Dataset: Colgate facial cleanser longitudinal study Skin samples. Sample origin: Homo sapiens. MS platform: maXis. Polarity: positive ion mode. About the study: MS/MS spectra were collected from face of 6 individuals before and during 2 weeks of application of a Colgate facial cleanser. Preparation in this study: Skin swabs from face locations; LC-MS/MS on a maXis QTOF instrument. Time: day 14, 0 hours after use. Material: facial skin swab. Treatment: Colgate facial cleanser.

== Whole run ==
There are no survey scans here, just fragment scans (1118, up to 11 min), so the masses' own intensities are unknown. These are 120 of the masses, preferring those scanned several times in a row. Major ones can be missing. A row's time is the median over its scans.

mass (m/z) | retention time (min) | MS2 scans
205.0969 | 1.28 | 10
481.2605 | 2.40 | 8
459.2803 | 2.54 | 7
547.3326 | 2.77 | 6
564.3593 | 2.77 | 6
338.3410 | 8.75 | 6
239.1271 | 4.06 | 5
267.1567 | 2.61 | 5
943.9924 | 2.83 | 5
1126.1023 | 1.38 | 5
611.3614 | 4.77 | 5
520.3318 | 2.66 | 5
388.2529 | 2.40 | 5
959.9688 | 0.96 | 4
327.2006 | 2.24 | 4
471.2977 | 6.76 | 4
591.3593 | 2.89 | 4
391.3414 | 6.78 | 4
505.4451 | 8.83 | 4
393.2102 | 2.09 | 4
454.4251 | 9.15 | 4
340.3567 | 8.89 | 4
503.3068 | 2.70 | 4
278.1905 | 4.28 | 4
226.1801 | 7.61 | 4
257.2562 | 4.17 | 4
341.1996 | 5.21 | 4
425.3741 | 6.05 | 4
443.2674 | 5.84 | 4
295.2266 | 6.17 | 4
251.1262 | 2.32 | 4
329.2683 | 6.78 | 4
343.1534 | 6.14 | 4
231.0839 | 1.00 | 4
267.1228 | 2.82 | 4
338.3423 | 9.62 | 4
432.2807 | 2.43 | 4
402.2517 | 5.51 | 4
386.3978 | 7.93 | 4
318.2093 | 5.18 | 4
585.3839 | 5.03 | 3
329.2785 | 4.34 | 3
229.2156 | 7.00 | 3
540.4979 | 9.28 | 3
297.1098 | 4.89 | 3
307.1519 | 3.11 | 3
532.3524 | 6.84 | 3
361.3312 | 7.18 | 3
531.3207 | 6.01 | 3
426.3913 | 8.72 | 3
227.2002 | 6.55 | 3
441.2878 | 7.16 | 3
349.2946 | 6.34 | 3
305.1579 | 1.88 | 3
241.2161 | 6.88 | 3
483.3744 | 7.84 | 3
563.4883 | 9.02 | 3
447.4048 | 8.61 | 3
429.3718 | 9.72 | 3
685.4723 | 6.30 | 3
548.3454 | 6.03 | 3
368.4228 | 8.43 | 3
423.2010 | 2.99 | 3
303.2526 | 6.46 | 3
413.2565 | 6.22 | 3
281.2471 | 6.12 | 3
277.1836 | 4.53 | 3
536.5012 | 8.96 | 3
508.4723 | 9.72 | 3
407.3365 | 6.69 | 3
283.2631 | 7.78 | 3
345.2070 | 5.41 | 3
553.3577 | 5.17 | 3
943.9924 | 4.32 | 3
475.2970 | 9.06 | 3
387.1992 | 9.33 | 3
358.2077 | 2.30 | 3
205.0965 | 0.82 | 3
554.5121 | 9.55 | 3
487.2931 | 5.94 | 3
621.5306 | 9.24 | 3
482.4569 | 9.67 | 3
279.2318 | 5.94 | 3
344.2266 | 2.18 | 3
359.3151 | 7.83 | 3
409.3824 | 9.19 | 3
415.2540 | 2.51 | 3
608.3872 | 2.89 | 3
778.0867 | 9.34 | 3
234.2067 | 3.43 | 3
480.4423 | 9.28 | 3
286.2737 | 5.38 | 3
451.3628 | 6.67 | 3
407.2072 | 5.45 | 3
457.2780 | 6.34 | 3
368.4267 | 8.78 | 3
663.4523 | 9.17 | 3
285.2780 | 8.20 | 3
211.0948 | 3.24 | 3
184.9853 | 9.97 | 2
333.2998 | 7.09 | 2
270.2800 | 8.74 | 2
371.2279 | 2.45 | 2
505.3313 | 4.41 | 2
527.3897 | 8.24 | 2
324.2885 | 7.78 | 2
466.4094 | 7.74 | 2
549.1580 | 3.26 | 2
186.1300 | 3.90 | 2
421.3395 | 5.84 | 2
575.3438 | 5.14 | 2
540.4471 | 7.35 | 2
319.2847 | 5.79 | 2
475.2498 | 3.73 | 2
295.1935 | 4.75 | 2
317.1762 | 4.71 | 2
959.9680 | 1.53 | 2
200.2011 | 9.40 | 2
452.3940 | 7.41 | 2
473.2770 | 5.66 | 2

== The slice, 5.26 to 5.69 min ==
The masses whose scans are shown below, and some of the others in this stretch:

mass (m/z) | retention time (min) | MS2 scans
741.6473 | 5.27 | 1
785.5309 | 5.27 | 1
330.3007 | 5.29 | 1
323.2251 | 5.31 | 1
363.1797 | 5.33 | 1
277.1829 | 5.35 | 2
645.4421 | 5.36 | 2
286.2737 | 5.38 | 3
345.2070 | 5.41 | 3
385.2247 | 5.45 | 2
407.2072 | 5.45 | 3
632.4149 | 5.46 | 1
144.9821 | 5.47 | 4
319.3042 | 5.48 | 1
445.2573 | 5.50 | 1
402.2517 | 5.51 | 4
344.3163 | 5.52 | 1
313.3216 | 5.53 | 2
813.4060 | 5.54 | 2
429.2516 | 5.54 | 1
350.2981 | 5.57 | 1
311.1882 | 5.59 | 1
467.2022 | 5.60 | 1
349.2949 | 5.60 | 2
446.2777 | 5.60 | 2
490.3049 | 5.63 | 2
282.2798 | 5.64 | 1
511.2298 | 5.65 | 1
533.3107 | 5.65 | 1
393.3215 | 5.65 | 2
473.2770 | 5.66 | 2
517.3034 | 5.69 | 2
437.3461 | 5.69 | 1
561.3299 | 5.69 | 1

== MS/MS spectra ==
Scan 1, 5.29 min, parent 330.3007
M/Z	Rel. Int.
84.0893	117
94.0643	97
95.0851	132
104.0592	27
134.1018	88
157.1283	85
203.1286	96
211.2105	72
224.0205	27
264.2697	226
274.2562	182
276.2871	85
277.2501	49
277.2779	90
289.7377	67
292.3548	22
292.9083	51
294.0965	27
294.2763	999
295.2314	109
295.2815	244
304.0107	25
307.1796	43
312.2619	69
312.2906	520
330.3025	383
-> The ion is C19H40NO3+. This scan alone may not settle the call.
Possible structures for C19H39NO3 [M+H]+ (probability): Penaresidin A, CCC(C)C(O)CCCCCCCCCCC1NC(CO)C1O 0.07; Penaresidin B, CC(C)CC(O)CCCCCCCCCCC1NC(CO)C1O 0.06; 3,4-dihydroxy-N-pentadecylbutanamide, CCCCCCCCCCCCCCCNC(=O)CC(O)CO 0.04; CCCCCCCCCCCCCCC(O)CC(=O)NCCO (in silico) 0.03; none of these 0.80
Peaks: m/z 330.3025 C19H40NO3+ precursor; m/z 312.2906 C19H38NO2+ (loss of H2O); m/z 294.2763 C19H36NO+ (loss of 2 H2O); m/z 277.2501 C19H33O+ (loss of 2 H2O + NH3); m/z 264.2697 C18H34N+; m/z 95.0851 C7H11+; m/z 94.0643 C6H8N+

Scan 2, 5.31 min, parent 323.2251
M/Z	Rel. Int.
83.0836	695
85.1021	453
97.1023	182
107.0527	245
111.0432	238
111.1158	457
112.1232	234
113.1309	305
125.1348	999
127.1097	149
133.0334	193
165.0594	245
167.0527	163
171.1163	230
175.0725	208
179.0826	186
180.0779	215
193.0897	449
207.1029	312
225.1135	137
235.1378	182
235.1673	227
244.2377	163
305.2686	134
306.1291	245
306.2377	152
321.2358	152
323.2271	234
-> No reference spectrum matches. No formula scored well. Low-mass fragments fit 111.1158 C8H15+, 97.1023 C7H13+, 85.1021 C6H13+.

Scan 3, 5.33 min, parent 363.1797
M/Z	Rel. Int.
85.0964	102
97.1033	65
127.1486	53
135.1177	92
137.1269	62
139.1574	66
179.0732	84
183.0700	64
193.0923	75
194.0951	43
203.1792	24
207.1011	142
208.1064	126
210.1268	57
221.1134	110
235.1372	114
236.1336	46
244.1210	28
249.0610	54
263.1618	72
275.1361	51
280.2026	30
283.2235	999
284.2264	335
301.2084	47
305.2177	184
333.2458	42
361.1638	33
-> Likely formula C15H32O6S ([M+Na]+, ion C15H32NaO6S+). This scan alone may not settle the call.
Possible structures for C15H32O6S [M+Na]+ (probability): 2-(2-undecoxyethoxy)ethyl hydrogen sulfate, CCCCCCCCCCCOCCOCCOS(=O)(=O)O 0.18; (3-dodecoxy-2-hydroxypropyl) hydrogen sulfate, CCCCCCCCCCCCOCC(O)COS(=O)(=O)O 0.09; (2-dodecoxy-3-hydroxypropyl) hydrogen sulfate, CCCCCCCCCCCCOC(CO)COS(=O)(=O)O 0.03; none of these 0.70
Peaks: m/z 283.2235 C15H32NaO3+ (loss of SO3); m/z 235.1372 C11H23O3S+; m/z 179.0732 C7H15O3S+; m/z 135.1177 C10H15+; m/z 127.1486 C9H19+

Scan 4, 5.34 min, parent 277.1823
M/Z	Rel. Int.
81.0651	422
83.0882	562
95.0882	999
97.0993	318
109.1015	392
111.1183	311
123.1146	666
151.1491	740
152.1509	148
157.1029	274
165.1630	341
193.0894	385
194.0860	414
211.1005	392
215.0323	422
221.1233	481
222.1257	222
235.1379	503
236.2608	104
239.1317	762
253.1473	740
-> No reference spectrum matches. No formula scored well. Low-mass fragments fit 151.1491 C11H19+, 109.1015 C8H13+.

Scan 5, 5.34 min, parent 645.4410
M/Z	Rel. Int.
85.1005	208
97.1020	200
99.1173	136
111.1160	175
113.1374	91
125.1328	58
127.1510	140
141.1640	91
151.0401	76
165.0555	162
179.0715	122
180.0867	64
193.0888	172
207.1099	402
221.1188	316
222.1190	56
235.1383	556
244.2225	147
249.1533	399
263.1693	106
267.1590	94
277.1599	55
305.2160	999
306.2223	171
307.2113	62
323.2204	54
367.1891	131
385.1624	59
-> The ion is C32H69O8S2+.
Peaks: m/z 323.2204 C19H31O4+; m/z 305.2160 C16H33O3S+; m/z 267.1590 C15H23O4+; m/z 263.1693 C13H27O3S+; m/z 249.1533 C12H25O3S+; m/z 221.1188 C10H21O3S+; m/z 193.0888 C8H17O3S+; m/z 179.0715 C10H11O3+; m/z 165.0555 C9H9O3+; m/z 141.1640 C10H21+; m/z 125.1328 C9H17+; m/z 111.1160 C8H15+; m/z 99.1173 C7H15+; m/z 97.1020 C7H13+; m/z 85.1005 C6H13+

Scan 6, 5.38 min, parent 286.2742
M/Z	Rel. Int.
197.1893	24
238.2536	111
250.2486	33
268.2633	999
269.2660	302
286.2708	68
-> Likely formula C17H35NO2 ([M+H]+, ion C17H36NO2+). This scan alone may not settle the call.
Peaks: m/z 286.2708 C17H36NO2+ precursor; m/z 268.2633 C17H34NO+ (loss of H2O); m/z 238.2536 C16H32N+ (loss of CH4O2)

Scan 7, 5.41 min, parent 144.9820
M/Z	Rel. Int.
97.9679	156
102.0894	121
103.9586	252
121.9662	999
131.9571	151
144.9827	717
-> Likely iron adduct ion: FeC3H7NO2+.

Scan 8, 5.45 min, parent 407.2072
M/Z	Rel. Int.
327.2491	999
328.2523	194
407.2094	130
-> Likely formula C17H36O7S ([M+Na]+, ion C17H36NaO7S+). Likely class: Organic sulfuric acids and derivatives.
Possible structures for C17H36O7S [M+Na]+ (probability): 2-[2-(2-undecoxyethoxy)ethoxy]ethyl hydrogen sulfate, CCCCCCCCCCCOCCOCCOCCOS(=O)(=O)O 0.46; none of these 0.54
Peaks: m/z 407.2094 C17H36NaO7S+ precursor; m/z 327.2491 C17H36NaO4+ (loss of SO3)

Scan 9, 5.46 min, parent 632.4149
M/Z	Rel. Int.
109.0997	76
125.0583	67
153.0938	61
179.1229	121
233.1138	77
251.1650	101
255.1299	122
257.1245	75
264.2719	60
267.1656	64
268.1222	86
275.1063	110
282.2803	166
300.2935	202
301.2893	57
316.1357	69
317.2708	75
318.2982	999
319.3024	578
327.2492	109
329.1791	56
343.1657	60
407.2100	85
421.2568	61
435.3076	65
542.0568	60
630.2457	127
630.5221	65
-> Best ion formula, uncertain: C36H58NO8+.
Peaks: m/z 435.3076 C26H43O5+; m/z 421.2568 C24H37O6+; m/z 318.2982 C18H40NO3+; m/z 301.2893 C22H37+; m/z 282.2803 C18H36NO+; m/z 275.1063 C19H15O2+; m/z 257.1245 C9H21O8+; m/z 251.1650 C15H23O3+; m/z 125.0583 C7H9O2+; m/z 109.0997 C8H13+

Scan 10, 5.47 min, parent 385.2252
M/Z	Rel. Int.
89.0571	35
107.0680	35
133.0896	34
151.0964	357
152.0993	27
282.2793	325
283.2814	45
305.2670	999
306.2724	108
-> Appears at about the same time as scan 8, and together they fit one molecule, C17H36O7S, as [M+Na]+ there and [M+H]+ here. [M+H]+ of C17H36O7S; a weak lead is 2-[2-(2-undecoxyethoxy)ethoxy]ethyl hydrogen sulfate, CCCCCCCCCCCOCCOCCOCCOS(=O)(=O)O or something close to it. Likely class: Organic sulfuric acids and derivatives. This scan alone may not settle the call.
Peaks: m/z 305.2670 C17H37O4+ (loss of SO3); m/z 151.0964 C6H15O4+

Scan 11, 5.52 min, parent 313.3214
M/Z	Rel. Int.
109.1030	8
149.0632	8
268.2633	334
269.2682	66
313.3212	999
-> Likely formula C19H40N2O ([M+H]+, ion C19H41N2O+). This scan alone may not settle the call.
Possible structures for C19H40N2O [M+H]+ (probability): N-[3-(dimethylamino)propyl]tetradecanamide, CCCCCCCCCCCCCC(=O)NCCCN(C)C 0.11; none of these 0.89
Peaks: m/z 313.3212 C19H41N2O+ precursor; m/z 268.2633 C17H34NO+ (loss of C2H7N)

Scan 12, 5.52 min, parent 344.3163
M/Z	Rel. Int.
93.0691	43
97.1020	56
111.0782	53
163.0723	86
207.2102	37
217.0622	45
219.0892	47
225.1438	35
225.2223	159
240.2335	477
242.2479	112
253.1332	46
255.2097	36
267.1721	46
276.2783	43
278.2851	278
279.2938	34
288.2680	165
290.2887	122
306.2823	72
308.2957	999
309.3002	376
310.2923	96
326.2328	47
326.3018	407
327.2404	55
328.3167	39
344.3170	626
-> Likely formula C20H41NO3 ([M+H]+, ion C20H42NO3+).
Peaks: m/z 344.3170 C20H42NO3+ precursor; m/z 308.2957 C20H38NO+ (loss of 2 H2O); m/z 278.2851 C19H36N+; m/z 242.2479 C15H32NO+; m/z 240.2335 C15H30NO+; m/z 225.2223 C15H29O+; m/z 97.1020 C7H13+; m/z 93.0691 C7H9+

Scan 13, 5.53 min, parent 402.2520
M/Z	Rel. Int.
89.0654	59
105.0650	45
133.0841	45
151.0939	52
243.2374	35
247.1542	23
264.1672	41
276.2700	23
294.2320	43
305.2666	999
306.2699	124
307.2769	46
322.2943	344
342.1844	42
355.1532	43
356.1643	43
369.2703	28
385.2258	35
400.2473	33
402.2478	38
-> Appears at about the same time as scan 10, and together they fit one molecule, C17H36O7S, as [M+H]+ there and [M+NH4]+ here. That would make the ion C17H40NO7S+.
Peaks: m/z 402.2478 C17H40NO7S+ precursor; m/z 305.2666 C17H37O4+ (loss of H3NO3S)

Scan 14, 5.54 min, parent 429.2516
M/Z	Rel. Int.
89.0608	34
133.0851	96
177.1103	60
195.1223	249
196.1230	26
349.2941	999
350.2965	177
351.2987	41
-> [M+H]+ of C19H40O8S; a weak lead is CCCCCCCCCCCOCCOCCOCCOCCOS(=O)(=O)O or something close to it. Likely class: Organic sulfuric acids and derivatives.
Peaks: m/z 349.2941 C19H41O5+ (loss of SO3); m/z 195.1223 C8H19O5+; m/z 133.0851 C6H13O3+

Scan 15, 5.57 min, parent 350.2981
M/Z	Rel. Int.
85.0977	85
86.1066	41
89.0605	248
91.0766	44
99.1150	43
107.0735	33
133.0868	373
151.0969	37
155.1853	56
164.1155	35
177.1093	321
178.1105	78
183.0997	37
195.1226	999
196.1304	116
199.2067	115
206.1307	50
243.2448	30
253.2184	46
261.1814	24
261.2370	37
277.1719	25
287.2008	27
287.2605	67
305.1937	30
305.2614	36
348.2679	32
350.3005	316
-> Likely formula C19H40O5 ([M+H]+, ion C19H41O5+). The selected precursor is its M+1 isotope peak.

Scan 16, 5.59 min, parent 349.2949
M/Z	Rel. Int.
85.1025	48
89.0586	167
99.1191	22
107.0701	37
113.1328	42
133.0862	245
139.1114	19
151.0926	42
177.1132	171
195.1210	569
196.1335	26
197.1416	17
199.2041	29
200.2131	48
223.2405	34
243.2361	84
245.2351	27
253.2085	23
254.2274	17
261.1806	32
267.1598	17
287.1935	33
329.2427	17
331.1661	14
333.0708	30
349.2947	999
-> [M+H]+ of C19H40O5; a weak lead is 2-[2-[2-(2-undecoxyethoxy)ethoxy]ethoxy]ethanol, CCCCCCCCCCCOCCOCCOCCOCCO or something close to it. Likely class: Organooxygen compounds.
Possible structures for C19H40O5 [M+H]+ (probability): 2-[2-[2-(2-undecoxyethoxy)ethoxy]ethoxy]ethanol, CCCCCCCCCCCOCCOCCOCCOCCO 0.47; 2-[2-[2-[2-(4-methyldecoxy)ethoxy]ethoxy]ethoxy]ethanol, CCCCCCC(C)CCCOCCOCCOCCOCCO 0.04; 2-[2-[2-[2-(3-methyldecoxy)ethoxy]ethoxy]ethoxy]ethanol, CCCCCCCC(C)CCOCCOCCOCCOCCO 0.04; none of these 0.45
Peaks: m/z 349.2947 C19H41O5+ precursor; m/z 223.2405 C16H31+; m/z 199.2041 C13H27O+; m/z 195.1210 C8H19O5+; m/z 113.1328 C8H17+; m/z 107.0701 C4H11O3+

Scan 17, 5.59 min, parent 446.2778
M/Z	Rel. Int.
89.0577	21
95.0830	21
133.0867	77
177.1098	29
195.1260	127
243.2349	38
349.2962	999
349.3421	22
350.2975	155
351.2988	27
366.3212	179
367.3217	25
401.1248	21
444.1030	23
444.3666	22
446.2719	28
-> Elutes with scan 14, and together they fit one molecule, C19H40O8S, as [M+H]+ there and [M+NH4]+ here. The ion is then C19H44NO8S+.
Peaks: m/z 349.2962 C19H41O5+ (loss of H3NO3S); m/z 133.0867 C6H13O3+

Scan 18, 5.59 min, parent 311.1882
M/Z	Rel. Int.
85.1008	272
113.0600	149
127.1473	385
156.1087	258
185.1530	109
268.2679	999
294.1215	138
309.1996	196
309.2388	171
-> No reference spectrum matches. No formula scored well. Low-mass fragments fit 127.1473 C9H19+, 85.1008 C6H13+.

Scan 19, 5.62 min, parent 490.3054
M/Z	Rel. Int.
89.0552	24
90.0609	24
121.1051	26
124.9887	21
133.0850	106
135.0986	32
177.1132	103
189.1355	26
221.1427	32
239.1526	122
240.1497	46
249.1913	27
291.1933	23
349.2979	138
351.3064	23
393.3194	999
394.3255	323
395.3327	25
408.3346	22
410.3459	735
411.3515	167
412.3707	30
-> Likely formula C21H44O9S ([M+NH4]+, ion C21H48NO9S+).

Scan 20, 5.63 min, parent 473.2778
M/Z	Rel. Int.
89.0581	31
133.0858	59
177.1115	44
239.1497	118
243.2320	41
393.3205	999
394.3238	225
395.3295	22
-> Appears at about the same time as scan 19, and the two masses fit one molecule, C21H44O9S, as [M+NH4]+ there and [M+H]+ here. The ion is then C21H45O9S+.
Possible structures for C21H44O9S [M+H]+ (probability): CCCCCCCCCCCOCCOCCOCCOCCOCCOS(=O)(=O)O (in silico) 0.20; none of these 0.80
Peaks: m/z 393.3205 C21H45O6+ (loss of SO3); m/z 243.2320 C15H31O2+; m/z 239.1497 C10H23O6+; m/z 177.1115 C8H17O4+; m/z 133.0858 C6H13O3+

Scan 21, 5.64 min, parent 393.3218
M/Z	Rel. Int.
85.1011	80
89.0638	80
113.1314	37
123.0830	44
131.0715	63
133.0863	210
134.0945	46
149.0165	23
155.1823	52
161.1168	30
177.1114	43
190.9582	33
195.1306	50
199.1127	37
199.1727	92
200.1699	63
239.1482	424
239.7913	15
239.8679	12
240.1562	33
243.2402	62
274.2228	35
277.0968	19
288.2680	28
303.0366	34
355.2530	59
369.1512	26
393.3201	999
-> Likely formula C21H44O6 ([M+H]+, ion C21H45O6+). Likely class: Organooxygen compounds.
Possible structures for C21H44O6 [M+H]+ (probability): 2-[2-[2-[2-(2-undecoxyethoxy)ethoxy]ethoxy]ethoxy]ethanol, CCCCCCCCCCCOCCOCCOCCOCCOCCO 0.38; CCCCCCCC(C)CCOCCOCCOCCOCCOCCO 0.06; CCCCCCCCCC(C)OCCOCCOCCOCCOCCO 0.04; CCCCCCCC(CC)COCCOCCOCCOCCOCCO 0.03; CCCCCCCCC(C)COCCOCCOCCOCCOCCO 0.03; none of these 0.46
Peaks: m/z 393.3201 C21H45O6+ precursor; m/z 239.1482 C10H23O6+; m/z 161.1168 C8H17O3+; m/z 113.1314 C8H17+; m/z 85.1011 C6H13+

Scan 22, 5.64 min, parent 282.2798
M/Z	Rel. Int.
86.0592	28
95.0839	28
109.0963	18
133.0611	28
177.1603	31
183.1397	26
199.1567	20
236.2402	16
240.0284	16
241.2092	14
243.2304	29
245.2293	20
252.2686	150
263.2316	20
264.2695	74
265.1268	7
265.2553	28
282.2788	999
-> The ion is C18H36NO+.

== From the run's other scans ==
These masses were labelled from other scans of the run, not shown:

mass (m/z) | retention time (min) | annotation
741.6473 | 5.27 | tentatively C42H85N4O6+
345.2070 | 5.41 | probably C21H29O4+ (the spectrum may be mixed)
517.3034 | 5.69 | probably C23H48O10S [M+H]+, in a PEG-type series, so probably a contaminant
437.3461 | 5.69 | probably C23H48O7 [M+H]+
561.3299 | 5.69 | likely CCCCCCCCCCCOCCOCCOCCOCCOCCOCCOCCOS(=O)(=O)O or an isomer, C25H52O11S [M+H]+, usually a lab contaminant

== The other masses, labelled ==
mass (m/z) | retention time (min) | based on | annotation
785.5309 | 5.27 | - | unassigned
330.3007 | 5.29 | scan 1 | probably C19H40NO3+
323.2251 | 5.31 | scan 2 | unassigned
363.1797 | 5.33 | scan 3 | probably C15H32O6S [M+Na]+
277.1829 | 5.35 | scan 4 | unassigned
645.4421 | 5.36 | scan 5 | C32H69O8S2+
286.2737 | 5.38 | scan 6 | probably C17H35NO2 [M+H]+
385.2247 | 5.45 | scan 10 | tentatively 2-[2-(2-undecoxyethoxy)ethoxy]ethyl hydrogen sulfate or an isomer, C17H36O7S [M+H]+, usually a lab contaminant
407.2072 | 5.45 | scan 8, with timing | probably [M+Na]+ of the molecule that gives 385.2247 (C17H36O7S), usually a lab contaminant
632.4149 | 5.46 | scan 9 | tentatively C36H58NO8+
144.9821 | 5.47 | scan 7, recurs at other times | probably an iron adduct ion (perhaps background, or a peak's tail)
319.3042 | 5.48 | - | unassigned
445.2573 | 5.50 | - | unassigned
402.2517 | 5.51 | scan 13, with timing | probably [M+NH4]+ of the molecule that gives 385.2247 (C17H36O7S), usually a lab contaminant
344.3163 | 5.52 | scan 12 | probably C20H41NO3 [M+H]+
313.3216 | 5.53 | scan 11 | probably C19H40N2O [M+H]+
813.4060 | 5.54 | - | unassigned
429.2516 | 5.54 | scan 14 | tentatively CCCCCCCCCCCOCCOCCOCCOCCOS(=O)(=O)O or an isomer, C19H40O8S [M+H]+, usually a lab contaminant
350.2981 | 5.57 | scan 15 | perhaps an isotope peak of C19H41O5+
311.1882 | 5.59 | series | probably an ethoxylated polymer, in a series with steps of C2H4O
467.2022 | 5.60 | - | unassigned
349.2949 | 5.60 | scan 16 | tentatively 2-[2-[2-(2-undecoxyethoxy)ethoxy]ethoxy]ethanol or an isomer, C19H40O5 [M+H]+, usually a lab contaminant
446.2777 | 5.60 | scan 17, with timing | probably [M+NH4]+ of the molecule that gives 429.2516 (tentatively CCCCCCCCCCCOCCOCCOCCOCCOS(=O)(=O)O or an isomer), usually a lab contaminant
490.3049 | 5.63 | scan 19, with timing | probably [M+NH4]+ of the molecule that gives 473.2770 (C21H44O9S), in a PEG-type series, so probably a contaminant
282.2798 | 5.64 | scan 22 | probably C18H36NO+
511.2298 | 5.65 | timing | probably [M+K]+ of the molecule that gives 473.2770 (C21H44O9S), in a PEG-type series, so probably a contaminant
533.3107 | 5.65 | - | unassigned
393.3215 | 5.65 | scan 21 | probably C21H44O6 [M+H]+
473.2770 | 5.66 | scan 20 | probably C21H44O9S [M+H]+, in a PEG-type series, so probably a contaminant

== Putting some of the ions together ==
- At 5.45 min, 3 masses probably come from one molecule, tentatively 2-[2-(2-undecoxyethoxy)ethoxy]ethyl hydrogen sulfate or an isomer (C17H36O7S), usually a lab contaminant: 385.2247 [M+H]+, 407.2072 [M+Na]+ and 402.2517 [M+NH4]+.
- At 5.54 min, 2 masses probably come from one molecule, tentatively CCCCCCCCCCCOCCOCCOCCOCCOS(=O)(=O)O or an isomer (C19H40O8S), usually a lab contaminant: 429.2516 [M+H]+ and 446.2777 [M+NH4]+.
- At 5.66 min, 3 masses probably come from one molecule, C21H44O9S, in a PEG-type series, so probably a contaminant: 473.2770 [M+H]+, 490.3049 [M+NH4]+ and 511.2298 [M+K]+.